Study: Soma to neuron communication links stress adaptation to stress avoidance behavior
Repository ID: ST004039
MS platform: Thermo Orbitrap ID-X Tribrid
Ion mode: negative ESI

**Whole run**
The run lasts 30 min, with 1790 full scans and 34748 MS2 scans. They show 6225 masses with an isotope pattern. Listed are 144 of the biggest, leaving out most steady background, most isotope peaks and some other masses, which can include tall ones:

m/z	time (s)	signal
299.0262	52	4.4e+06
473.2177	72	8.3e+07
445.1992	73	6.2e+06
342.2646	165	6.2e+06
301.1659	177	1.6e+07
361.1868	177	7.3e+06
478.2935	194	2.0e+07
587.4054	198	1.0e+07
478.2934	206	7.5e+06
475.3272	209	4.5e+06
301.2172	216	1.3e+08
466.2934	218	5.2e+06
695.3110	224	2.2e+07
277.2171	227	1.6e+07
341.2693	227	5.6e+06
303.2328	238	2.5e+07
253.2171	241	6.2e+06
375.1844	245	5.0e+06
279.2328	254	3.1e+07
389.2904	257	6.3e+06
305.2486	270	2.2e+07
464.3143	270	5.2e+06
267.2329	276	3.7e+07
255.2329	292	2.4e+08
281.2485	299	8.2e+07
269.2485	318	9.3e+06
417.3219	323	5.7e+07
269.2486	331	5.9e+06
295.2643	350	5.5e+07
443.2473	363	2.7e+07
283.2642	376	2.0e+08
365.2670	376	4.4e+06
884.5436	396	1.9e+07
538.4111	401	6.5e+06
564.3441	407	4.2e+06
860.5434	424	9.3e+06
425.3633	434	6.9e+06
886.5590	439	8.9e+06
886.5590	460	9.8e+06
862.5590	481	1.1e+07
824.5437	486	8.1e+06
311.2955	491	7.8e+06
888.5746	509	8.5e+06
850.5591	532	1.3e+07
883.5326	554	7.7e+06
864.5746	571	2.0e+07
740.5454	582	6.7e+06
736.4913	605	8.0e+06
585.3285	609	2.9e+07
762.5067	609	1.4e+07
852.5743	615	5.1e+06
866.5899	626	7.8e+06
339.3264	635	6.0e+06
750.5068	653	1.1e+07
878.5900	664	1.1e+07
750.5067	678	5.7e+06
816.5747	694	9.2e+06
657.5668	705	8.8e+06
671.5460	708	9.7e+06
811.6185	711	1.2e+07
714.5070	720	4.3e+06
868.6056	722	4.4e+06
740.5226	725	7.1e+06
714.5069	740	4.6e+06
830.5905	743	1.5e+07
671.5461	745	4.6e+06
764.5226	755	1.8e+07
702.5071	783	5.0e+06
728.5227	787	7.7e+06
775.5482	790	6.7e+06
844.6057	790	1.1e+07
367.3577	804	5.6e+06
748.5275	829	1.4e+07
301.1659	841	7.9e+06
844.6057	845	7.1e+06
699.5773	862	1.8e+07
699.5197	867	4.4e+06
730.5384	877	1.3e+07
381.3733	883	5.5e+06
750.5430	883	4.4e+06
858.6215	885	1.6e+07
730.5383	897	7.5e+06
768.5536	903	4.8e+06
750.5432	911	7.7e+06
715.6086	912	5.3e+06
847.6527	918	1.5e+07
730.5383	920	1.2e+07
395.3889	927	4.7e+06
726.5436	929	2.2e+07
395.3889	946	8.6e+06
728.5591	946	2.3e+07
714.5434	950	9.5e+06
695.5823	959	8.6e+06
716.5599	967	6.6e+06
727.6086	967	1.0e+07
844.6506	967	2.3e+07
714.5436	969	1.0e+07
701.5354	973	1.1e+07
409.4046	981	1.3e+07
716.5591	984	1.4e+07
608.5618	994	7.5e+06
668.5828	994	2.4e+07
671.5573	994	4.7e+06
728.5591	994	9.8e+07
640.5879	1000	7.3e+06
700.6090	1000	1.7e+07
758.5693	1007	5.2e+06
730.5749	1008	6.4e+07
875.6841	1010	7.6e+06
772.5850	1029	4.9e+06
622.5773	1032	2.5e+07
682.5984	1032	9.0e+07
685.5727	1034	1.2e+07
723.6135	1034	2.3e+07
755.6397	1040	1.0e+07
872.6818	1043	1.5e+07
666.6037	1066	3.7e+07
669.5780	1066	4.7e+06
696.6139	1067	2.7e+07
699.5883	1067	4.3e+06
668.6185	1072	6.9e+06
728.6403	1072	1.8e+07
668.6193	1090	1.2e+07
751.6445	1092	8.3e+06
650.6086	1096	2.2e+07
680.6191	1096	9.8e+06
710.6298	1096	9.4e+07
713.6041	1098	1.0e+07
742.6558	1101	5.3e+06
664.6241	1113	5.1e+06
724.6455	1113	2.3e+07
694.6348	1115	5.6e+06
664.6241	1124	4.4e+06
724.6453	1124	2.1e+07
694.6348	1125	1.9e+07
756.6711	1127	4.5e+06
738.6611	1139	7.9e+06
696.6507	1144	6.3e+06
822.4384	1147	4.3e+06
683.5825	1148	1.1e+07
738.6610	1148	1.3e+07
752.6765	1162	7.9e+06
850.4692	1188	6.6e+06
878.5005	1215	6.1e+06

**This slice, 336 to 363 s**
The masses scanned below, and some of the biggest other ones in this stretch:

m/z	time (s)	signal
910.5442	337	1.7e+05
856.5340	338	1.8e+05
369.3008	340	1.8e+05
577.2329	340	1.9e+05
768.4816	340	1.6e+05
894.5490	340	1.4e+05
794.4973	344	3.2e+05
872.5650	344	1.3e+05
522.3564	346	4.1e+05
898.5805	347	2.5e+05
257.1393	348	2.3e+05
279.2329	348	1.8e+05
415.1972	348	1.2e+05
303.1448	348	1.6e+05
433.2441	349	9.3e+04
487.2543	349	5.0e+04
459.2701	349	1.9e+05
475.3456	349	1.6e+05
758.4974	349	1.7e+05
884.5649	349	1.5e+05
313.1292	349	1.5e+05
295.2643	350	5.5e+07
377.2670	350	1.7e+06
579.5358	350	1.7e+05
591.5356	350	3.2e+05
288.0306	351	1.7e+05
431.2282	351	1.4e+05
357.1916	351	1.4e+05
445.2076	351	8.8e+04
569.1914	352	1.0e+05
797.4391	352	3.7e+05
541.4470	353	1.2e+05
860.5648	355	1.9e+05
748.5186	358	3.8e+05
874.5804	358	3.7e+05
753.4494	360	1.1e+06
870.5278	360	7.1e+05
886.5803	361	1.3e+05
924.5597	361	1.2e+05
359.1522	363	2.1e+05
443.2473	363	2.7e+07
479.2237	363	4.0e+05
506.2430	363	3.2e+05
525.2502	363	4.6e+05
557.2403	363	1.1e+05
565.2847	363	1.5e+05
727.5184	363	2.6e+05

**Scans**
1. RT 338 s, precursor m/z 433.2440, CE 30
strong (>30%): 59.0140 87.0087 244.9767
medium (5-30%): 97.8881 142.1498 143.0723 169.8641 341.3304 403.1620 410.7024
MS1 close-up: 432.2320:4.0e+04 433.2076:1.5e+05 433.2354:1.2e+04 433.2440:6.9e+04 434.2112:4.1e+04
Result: Ion formula probably C21H37O9-. A better scan would help confirm this. Much of the strong signal is not assigned to this ion. The spectrum may be mixed.

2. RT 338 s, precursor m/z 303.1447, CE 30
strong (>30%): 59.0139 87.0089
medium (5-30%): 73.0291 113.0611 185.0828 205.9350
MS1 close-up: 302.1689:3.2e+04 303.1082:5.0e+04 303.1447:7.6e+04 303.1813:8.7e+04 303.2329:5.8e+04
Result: Ion formula probably C14H23O7-. The spectrum may be mixed.
Peak formulas, by exact mass: m/z 185.0828 C9H13O4- loss of C5H10O3; m/z 113.0611 C6H9O2- loss of C8H14O5; m/z 87.0089 C3H3O3-; m/z 73.0291 C3H5O2-; m/z 59.0139 C2H3O2-

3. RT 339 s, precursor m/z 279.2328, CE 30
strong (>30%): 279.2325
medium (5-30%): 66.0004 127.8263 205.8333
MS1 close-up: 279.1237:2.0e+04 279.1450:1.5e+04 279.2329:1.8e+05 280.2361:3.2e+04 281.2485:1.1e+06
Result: Ion formula probably C18H31O2-. A better scan would help confirm this.

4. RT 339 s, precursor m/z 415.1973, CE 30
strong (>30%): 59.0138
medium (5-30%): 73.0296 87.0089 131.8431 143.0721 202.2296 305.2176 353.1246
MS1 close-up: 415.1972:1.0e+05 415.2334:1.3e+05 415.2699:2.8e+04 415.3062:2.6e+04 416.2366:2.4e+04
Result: Ion formula probably C20H31O9-. The spectrum may be mixed.
Peak formulas, by exact mass: m/z 353.1246 C17H21O8-; m/z 143.0721 C7H11O3-; m/z 87.0089 C3H3O3-; m/z 73.0296 C3H5O2-; m/z 59.0138 C2H3O2-

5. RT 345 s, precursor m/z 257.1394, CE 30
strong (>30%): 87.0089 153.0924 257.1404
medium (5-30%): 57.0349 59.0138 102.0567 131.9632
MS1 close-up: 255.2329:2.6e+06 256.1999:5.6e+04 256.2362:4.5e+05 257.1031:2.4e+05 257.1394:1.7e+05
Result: Composition C13H21O5-; not identified further.
Peak formulas, by exact mass: m/z 257.1404 precursor; m/z 153.0924 C9H13O2- loss of C4H8O3; m/z 87.0089 C3H3O3- loss of C10H18O2; m/z 59.0138 C2H3O2- loss of C11H18O3; m/z 57.0349 C3H5O-

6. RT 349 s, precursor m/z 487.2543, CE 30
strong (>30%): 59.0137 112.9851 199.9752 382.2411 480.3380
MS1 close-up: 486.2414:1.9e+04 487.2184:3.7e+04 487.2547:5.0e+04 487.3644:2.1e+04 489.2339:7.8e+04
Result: Ion formula probably C24H39O10-. A better scan would help confirm this. Much of the strong signal is not assigned to this ion. The spectrum may be mixed.

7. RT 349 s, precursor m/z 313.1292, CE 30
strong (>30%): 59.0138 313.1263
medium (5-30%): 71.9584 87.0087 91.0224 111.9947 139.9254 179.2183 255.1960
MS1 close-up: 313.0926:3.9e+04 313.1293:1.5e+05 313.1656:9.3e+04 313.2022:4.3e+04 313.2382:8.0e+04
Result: Ion formula probably C15H21O7-. A better scan would help confirm this. The spectrum may be mixed.

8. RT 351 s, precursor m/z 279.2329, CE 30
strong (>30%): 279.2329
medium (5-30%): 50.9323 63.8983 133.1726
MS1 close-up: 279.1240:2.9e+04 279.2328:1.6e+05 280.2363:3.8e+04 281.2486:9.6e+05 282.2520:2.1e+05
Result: Ion formula probably C18H31O2-. A better scan would help confirm this.

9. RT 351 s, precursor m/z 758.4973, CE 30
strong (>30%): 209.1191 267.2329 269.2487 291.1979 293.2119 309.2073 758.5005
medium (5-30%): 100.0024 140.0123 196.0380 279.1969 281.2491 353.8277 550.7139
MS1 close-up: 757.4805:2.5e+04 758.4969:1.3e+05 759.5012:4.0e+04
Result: Ion formula probably C40H73NO10P-.
Peak formulas, by exact mass: m/z 758.5005 precursor; m/z 309.2073 C18H29O4-; m/z 293.2119 C18H29O3-; m/z 281.2491 C18H33O2-; m/z 279.1969 C17H27O3-; m/z 269.2487 C17H33O2-; m/z 267.2329 C17H31O2-; m/z 209.1191 C12H17O3-; m/z 196.0380 C5H11NO5P-; m/z 140.0123 C2H7NO4P-

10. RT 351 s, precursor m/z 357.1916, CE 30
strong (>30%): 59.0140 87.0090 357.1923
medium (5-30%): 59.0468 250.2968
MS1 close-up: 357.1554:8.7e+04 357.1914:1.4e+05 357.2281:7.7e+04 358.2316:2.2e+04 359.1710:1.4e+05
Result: Ion formula probably C18H29O7-. The spectrum may be mixed.
Peak formulas, by exact mass: m/z 357.1923 precursor; m/z 87.0090 C3H3O3-; m/z 59.0140 C2H3O2-

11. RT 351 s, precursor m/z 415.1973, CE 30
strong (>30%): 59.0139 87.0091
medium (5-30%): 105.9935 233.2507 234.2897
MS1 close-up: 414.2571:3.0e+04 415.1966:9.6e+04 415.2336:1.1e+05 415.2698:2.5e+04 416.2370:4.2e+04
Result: Composition C20H31O9-; not identified further. A better scan would help confirm this. The spectrum may be mixed.
Peak formulas, by exact mass: m/z 87.0091 C3H3O3-; m/z 59.0139 C2H3O2-

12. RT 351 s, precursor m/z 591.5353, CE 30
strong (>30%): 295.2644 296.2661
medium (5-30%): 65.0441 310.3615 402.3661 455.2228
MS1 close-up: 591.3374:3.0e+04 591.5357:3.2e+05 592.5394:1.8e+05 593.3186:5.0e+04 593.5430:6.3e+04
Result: Ion formula probably C38H71O4-. Much of the strong signal is not assigned to this ion.

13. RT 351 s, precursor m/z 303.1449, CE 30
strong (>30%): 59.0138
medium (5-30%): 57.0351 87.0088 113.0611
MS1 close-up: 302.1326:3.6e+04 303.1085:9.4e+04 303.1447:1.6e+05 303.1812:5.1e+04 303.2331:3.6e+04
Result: Ion formula probably C14H23O7-. The spectrum may be mixed.
Peak formulas, by exact mass: m/z 113.0611 C6H9O2- loss of C8H14O5; m/z 87.0088 C3H3O3-; m/z 59.0138 C2H3O2-; m/z 57.0351 C3H5O-

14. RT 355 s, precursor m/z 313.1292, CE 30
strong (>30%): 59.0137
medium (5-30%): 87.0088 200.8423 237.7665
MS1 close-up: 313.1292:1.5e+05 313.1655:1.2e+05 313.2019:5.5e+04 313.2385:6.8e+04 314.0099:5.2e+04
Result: Ion formula probably C15H21O7-. A better scan would help confirm this. The spectrum may be mixed.
Peak formulas, by exact mass: m/z 87.0088 C3H3O3-; m/z 59.0137 C2H3O2-

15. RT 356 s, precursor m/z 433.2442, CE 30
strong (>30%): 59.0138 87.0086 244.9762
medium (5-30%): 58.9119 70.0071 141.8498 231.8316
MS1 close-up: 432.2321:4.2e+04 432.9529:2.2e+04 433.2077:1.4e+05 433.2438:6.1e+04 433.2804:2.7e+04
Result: Ion formula probably C21H37O9-. A better scan would help confirm this. The spectrum may be mixed.
Peak formulas, by exact mass: m/z 87.0086 C3H3O3-; m/z 59.0138 C2H3O2-

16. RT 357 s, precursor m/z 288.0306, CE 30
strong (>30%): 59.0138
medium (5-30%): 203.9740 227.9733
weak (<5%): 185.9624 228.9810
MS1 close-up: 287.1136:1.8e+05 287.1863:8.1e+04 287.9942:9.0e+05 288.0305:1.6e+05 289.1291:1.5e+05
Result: Formula candidates: C11H12Cl2N3O2- 0.58. If right, neutral C11H13Cl2N3O2, [M-H]-. Under C11H12Cl2N3O2-: assigned ions: 227.9733 C8H4Cl2N3O-, 203.9740 C6H4Cl2N3O-, 185.9624 C6H2Cl2N3-, 59.0138 C2H3O2-. The spectrum may be mixed.

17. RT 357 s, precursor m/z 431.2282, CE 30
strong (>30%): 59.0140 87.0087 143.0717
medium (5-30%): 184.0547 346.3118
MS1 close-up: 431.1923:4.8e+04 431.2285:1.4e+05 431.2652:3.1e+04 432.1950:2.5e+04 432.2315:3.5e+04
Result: Composition C21H35O9-; not identified further. A better scan would help confirm this.
Peak formulas, by exact mass: m/z 143.0717 C7H11O3-; m/z 87.0087 C3H3O3-; m/z 59.0140 C2H3O2-

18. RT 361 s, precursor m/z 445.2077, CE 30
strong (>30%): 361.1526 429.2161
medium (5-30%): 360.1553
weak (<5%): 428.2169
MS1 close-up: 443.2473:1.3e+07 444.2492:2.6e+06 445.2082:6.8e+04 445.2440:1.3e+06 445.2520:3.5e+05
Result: Ion formula probably C21H33O10-. A better scan would help confirm this. The spectrum may be mixed.

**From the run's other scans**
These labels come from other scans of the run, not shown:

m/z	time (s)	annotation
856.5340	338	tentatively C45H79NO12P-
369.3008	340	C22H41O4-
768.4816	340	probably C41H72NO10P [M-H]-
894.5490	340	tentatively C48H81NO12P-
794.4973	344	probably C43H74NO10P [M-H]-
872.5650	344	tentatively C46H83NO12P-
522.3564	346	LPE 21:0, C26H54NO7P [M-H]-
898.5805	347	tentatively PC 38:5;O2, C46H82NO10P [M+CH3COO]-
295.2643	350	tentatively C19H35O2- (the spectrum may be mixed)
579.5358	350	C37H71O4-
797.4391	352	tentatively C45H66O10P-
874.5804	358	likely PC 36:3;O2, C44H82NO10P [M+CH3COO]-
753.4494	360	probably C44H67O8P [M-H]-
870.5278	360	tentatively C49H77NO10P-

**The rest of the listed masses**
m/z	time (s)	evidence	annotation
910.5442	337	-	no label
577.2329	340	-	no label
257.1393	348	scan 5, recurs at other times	C13H21O5- (perhaps background, or a peak's tail)
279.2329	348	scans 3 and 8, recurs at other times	tentatively C18H31O2- (perhaps background, or a peak's tail)
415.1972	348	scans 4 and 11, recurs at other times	tentatively C20H31O9- (the spectrum may be mixed) (perhaps background, or a peak's tail)
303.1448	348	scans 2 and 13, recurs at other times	tentatively C14H23O7- (the spectrum may be mixed) (perhaps background, or a peak's tail)
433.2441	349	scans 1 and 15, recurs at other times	tentatively C21H37O9- (the spectrum may be mixed) (perhaps background, or a peak's tail)
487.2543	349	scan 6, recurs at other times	tentatively C24H39O10- (the spectrum may be mixed) (perhaps background, or a peak's tail)
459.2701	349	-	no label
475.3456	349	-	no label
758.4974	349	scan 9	tentatively C40H73NO10P-
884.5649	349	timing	probably [M+HCOO]- of the molecule that gives 898.5805 (tentatively PC 38:5;O2)
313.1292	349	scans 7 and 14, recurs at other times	tentatively C15H21O7- (the spectrum may be mixed) (perhaps background, or a peak's tail)
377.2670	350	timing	probably [M-H+CH3COONa]- of the molecule that gives 295.2643 (tentatively C19H36O2)
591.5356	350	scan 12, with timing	probably [2M-H]- of the molecule that gives 295.2643 (tentatively C19H36O2)
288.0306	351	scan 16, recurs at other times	no label (perhaps background, or a peak's tail)
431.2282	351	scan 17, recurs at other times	probably C21H35O9- (perhaps background, or a peak's tail)
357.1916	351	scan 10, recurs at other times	tentatively C18H29O7- (the spectrum may be mixed) (perhaps background, or a peak's tail)
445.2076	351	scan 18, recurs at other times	tentatively C21H33O10- (the spectrum may be mixed) (perhaps background, or a peak's tail)
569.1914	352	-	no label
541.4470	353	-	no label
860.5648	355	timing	probably [M+HCOO]- of the molecule that gives 874.5804 (likely PC 36:3;O2)
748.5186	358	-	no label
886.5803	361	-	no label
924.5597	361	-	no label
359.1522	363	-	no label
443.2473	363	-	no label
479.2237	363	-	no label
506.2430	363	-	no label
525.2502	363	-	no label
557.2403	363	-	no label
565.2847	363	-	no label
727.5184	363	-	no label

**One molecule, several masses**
- At 347 s, 2 masses probably come from one molecule, tentatively PC 38:5;O2 (C46H82NO10P): 898.5805 [M+CH3COO]- and 884.5649 [M+HCOO]-.
- At 350 s, 3 masses probably come from one molecule, C19H36O2: 295.2643 [M-H]-, 377.2670 [M-H+CH3COONa]- and 591.5356 [2M-H]-.
- At 358 s, 2 masses probably come from one molecule, likely PC 36:3;O2 (C44H82NO10P): 874.5804 [M+CH3COO]- and 860.5648 [M+HCOO]-.